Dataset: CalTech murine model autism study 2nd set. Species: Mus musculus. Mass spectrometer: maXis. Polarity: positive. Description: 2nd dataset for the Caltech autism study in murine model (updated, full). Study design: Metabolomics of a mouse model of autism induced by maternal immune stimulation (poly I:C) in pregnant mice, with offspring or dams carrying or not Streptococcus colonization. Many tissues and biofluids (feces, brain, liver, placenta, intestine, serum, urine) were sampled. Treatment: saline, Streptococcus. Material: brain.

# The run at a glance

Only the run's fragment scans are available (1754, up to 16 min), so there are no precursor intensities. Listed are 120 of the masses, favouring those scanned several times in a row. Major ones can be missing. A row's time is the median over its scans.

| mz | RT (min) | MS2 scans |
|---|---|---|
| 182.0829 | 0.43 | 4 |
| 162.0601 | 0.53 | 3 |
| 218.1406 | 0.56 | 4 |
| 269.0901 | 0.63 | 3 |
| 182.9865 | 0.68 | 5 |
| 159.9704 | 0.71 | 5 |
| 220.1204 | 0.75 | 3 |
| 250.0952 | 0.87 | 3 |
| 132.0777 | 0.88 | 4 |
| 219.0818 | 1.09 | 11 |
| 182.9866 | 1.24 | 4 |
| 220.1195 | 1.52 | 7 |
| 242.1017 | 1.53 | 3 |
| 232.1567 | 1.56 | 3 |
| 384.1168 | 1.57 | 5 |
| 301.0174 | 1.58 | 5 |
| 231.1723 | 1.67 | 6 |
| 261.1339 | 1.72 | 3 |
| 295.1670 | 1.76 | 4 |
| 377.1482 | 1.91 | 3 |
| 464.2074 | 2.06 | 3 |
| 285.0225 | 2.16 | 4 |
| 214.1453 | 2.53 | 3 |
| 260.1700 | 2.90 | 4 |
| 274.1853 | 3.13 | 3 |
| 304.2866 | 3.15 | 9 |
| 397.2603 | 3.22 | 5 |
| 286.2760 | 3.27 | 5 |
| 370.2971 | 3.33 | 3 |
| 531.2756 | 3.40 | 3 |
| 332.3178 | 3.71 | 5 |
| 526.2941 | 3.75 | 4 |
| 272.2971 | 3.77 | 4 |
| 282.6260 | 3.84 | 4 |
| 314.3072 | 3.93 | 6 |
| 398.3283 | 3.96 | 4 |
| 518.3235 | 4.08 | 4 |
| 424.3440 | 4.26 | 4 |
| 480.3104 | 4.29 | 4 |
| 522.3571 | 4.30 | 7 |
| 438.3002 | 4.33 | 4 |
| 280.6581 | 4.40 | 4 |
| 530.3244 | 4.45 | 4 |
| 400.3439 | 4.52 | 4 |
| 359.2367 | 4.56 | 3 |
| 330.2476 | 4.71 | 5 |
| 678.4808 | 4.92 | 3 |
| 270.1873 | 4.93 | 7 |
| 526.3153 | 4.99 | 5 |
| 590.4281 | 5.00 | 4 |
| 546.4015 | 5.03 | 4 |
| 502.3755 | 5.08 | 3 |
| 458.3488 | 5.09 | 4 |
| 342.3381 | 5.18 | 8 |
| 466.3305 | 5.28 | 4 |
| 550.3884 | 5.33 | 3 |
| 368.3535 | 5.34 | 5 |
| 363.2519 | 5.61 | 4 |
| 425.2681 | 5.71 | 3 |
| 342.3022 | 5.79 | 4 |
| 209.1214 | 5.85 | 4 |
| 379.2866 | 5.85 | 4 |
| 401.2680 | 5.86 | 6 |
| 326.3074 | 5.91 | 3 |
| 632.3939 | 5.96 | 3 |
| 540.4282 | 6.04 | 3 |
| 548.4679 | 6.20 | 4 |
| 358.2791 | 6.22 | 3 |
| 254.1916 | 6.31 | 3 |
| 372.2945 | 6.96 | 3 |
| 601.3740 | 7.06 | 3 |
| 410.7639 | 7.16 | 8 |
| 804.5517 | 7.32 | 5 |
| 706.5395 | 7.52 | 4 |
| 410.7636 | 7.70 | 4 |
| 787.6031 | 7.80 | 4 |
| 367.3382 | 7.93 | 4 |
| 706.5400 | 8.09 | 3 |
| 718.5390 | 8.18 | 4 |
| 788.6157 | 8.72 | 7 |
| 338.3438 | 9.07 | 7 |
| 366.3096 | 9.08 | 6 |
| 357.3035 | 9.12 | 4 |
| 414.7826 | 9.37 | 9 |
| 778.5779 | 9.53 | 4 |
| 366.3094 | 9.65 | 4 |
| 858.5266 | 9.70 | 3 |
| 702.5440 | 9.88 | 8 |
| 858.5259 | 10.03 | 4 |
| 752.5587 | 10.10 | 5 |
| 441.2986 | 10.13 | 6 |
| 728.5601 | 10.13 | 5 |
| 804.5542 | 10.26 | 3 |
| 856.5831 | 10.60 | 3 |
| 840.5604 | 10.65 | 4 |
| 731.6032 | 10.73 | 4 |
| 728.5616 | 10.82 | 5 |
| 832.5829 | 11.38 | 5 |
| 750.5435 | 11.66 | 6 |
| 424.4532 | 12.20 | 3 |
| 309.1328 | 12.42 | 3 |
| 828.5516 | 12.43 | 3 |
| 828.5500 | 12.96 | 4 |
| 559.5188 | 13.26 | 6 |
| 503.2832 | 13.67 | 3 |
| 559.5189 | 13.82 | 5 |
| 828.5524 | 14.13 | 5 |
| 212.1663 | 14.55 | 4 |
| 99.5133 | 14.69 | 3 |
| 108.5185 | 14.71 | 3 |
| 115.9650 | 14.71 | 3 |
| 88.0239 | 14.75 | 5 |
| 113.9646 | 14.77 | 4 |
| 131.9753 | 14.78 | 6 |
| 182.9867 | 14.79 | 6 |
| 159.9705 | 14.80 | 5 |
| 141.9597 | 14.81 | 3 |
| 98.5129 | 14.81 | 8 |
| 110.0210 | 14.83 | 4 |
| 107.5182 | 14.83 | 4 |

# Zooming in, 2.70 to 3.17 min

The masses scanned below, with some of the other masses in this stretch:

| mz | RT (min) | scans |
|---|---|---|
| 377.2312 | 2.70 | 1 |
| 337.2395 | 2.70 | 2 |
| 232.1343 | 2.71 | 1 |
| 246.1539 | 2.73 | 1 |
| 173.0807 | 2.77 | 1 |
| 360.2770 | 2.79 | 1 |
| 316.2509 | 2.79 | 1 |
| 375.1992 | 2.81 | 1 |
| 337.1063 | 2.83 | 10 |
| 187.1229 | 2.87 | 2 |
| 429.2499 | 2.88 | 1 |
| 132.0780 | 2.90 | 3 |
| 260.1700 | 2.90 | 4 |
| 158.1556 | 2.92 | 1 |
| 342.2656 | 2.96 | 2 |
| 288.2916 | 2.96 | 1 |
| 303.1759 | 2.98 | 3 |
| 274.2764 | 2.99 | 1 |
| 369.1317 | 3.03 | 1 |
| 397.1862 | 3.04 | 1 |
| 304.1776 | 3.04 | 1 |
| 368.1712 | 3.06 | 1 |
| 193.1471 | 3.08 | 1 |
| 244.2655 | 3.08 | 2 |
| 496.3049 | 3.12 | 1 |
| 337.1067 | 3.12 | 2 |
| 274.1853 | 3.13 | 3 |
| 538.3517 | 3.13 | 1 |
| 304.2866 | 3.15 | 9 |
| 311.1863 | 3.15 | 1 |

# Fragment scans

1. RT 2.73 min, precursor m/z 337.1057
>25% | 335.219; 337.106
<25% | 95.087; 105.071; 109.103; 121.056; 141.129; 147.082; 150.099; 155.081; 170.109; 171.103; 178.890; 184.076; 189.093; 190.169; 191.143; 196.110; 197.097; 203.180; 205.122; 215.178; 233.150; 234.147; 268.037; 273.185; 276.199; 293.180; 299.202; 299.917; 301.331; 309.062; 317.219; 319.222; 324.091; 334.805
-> Best ion formula, uncertain: C18H18NaO5+. Another ion of the same compound would help confirm this.

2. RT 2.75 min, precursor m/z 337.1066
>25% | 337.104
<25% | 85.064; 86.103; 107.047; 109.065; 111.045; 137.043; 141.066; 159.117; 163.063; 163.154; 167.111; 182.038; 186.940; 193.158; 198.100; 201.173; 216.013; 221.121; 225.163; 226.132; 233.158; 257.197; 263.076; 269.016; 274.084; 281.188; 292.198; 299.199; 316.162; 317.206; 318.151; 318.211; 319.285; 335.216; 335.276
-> Best ion formula, uncertain: C18H18NaO5+. Another ion of the same compound would help confirm this.

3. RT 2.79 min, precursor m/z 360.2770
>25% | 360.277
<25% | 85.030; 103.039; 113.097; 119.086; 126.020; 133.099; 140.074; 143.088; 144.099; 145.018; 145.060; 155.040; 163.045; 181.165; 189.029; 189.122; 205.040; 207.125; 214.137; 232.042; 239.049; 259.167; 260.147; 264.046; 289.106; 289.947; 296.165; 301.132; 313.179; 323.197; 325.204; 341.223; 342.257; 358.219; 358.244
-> Small ions: 145.060 C5H9N2O3+, 103.039 C4H7O3+, 85.030 C4H5O2+. No confident formula. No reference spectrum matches.

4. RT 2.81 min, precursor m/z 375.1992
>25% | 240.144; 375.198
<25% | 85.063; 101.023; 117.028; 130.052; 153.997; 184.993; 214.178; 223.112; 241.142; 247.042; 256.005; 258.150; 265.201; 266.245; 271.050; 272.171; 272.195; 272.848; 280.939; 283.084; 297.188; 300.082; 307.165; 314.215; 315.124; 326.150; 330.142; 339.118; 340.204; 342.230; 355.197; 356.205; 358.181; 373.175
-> Losses from the precursor: C2H7N to 330.142. No confident formula. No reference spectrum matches.

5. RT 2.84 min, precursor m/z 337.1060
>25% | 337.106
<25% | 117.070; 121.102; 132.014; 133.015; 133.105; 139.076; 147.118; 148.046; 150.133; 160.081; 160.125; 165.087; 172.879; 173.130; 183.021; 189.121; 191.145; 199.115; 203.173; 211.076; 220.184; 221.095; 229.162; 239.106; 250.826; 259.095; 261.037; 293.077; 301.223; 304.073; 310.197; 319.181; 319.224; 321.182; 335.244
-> Best ion formula, uncertain: C18H18NaO5+. Another ion of the same compound would help confirm this.

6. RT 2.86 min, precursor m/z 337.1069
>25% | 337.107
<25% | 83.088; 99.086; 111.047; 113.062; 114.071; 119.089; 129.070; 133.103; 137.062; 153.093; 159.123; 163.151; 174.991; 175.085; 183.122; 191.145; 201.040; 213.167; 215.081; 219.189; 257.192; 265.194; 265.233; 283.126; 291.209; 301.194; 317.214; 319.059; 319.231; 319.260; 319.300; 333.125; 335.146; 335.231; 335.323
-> Best ion formula, uncertain: C18H18NaO5+. Another ion of the same compound would help confirm this. Some main peaks are unassigned, so the spectrum may be mixed.

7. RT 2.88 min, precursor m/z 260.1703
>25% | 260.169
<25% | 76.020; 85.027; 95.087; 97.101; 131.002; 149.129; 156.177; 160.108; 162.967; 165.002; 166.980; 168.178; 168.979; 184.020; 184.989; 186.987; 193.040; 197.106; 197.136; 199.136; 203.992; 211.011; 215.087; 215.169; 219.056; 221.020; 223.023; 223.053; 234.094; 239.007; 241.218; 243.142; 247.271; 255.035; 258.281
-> Best ion formula, uncertain: C13H26NO2S+. A better scan would help confirm this.

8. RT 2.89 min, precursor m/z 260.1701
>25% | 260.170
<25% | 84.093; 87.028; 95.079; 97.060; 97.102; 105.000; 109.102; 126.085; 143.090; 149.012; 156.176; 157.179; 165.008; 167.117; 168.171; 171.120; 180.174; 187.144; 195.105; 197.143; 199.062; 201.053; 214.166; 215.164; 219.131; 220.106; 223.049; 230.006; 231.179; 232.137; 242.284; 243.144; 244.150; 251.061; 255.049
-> Best ion formula, uncertain: C13H26NO2S+. A better scan would help confirm this.
Ranked candidates for C13H25NO2S [M+H]+: 2-nonyl-1,3-thiazolidine-4-carboxylic acid, CCCCCCCCCC1NC(C(=O)O)CS1: 0.11; not listed: 0.89
Annotated peaks: 260.170 precursor; 243.144 C13H23O2S+ loss of NH3; 232.137 C11H22NO2S+ loss of C2H4; 214.166 C12H24NS+ loss of CH2O2; 171.120 C10H19S+ loss of C3H7NO2; 156.176 C10H22N+; 143.090 C8H15S+; 109.102 C8H13+; 105.000 C3H5O2S+; 97.102 C7H13+; 87.028 C4H7S+

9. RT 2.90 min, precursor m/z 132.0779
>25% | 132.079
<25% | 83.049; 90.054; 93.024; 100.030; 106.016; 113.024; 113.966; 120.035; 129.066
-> Best ion formula, uncertain: C4H10N3O2+. A better scan would help confirm this.

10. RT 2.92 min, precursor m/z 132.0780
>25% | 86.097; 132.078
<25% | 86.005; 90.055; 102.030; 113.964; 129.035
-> Best ion formula, uncertain: C4H10N3O2+. A better scan would help confirm this.

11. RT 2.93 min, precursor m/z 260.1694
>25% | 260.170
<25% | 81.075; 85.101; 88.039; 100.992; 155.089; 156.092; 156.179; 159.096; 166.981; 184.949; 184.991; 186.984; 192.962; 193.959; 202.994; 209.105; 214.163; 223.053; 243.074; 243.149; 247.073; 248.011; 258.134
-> Best ion formula, uncertain: C13H26NO2S+. A better scan would help confirm this.

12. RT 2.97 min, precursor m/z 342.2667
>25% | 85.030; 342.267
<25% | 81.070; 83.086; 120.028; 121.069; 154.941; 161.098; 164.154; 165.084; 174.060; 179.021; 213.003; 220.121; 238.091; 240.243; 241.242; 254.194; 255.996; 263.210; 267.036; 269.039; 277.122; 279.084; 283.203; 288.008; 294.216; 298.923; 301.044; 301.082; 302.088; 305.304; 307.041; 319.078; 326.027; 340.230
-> Best ion formula, uncertain: C19H36NO4+. A better scan would help confirm this.

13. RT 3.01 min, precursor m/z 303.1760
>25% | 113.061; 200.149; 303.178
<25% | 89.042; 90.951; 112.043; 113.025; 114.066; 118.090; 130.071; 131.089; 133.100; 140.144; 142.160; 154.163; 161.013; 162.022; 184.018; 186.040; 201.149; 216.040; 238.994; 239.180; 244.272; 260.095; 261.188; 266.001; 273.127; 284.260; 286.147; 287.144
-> Formula candidates: C14H27N2O3S+, score 0.55. The first would be C14H26N2O3S as [M+H]+. If C14H27N2O3S+: fragments: 287.144 C13H23N2O3S+, 286.147 C14H24NO3S+, 200.149 C11H22NS+, 142.160 C9H20N+, 113.061 C6H9O2+. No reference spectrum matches.

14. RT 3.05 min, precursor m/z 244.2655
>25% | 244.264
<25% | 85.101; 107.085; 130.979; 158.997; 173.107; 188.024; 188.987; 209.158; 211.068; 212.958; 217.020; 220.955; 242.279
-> Best ion formula, uncertain: C15H34NO+. A better scan would help confirm this.

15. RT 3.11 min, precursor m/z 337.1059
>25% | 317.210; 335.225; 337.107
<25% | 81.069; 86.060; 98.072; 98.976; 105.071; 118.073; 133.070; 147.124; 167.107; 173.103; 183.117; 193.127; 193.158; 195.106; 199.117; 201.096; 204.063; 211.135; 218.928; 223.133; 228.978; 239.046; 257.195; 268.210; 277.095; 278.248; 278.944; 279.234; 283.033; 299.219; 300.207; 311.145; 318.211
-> Best ion formula, uncertain: C18H18NaO5+. Another ion of the same compound would help confirm this. Some main peaks are unassigned, so the spectrum may be mixed.

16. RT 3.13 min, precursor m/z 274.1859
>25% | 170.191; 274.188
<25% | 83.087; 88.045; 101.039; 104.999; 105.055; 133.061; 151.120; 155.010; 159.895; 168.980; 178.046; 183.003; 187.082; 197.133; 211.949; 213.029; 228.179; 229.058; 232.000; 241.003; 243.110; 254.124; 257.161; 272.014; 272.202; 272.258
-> Losses from the precursor: NH3 to 257.161, CH2O2 to 228.179. Small ions: 170.191 C11H24N+, 83.087 C6H11+. No confident formula. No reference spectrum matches.

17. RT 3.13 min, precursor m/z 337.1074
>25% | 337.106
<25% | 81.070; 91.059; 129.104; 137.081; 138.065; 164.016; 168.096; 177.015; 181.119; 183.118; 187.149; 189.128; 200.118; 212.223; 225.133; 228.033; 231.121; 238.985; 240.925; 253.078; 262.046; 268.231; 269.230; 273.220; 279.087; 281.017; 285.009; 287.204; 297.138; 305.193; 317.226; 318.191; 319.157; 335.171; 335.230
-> Best ion formula, uncertain: C18H18NaO5+. Another ion of the same compound would help confirm this.

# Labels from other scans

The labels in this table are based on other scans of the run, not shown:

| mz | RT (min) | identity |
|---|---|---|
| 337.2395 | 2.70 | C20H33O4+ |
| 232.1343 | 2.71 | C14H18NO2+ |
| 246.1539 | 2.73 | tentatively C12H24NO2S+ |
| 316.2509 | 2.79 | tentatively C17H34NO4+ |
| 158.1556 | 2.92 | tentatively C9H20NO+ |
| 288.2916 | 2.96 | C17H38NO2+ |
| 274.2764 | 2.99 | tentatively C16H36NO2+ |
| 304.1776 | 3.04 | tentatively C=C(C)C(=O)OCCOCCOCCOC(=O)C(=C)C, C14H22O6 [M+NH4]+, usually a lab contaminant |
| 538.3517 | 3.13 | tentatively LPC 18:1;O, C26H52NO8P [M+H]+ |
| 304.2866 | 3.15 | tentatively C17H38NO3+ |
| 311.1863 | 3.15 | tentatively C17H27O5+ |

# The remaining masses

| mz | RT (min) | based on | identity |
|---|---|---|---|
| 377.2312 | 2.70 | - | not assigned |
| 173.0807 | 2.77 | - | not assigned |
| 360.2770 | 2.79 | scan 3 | not assigned |
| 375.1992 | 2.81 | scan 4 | not assigned |
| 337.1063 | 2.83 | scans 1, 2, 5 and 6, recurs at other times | tentatively C18H18NaO5+ (perhaps background, or a peak's tail) |
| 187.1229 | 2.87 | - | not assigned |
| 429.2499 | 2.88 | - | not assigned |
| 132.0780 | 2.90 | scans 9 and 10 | tentatively C4H10N3O2+ |
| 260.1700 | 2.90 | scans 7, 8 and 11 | tentatively C13H26NO2S+ |
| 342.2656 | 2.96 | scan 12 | tentatively C19H36NO4+ |
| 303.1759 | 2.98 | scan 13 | not assigned |
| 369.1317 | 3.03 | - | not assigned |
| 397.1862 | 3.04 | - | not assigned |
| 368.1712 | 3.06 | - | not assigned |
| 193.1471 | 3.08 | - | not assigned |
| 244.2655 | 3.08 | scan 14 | tentatively C15H34NO+ |
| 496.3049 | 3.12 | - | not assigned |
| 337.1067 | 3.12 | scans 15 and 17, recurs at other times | tentatively C18H18NaO5+ (the spectrum may be mixed) (perhaps background, or a peak's tail) |
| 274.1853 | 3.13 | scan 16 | not assigned |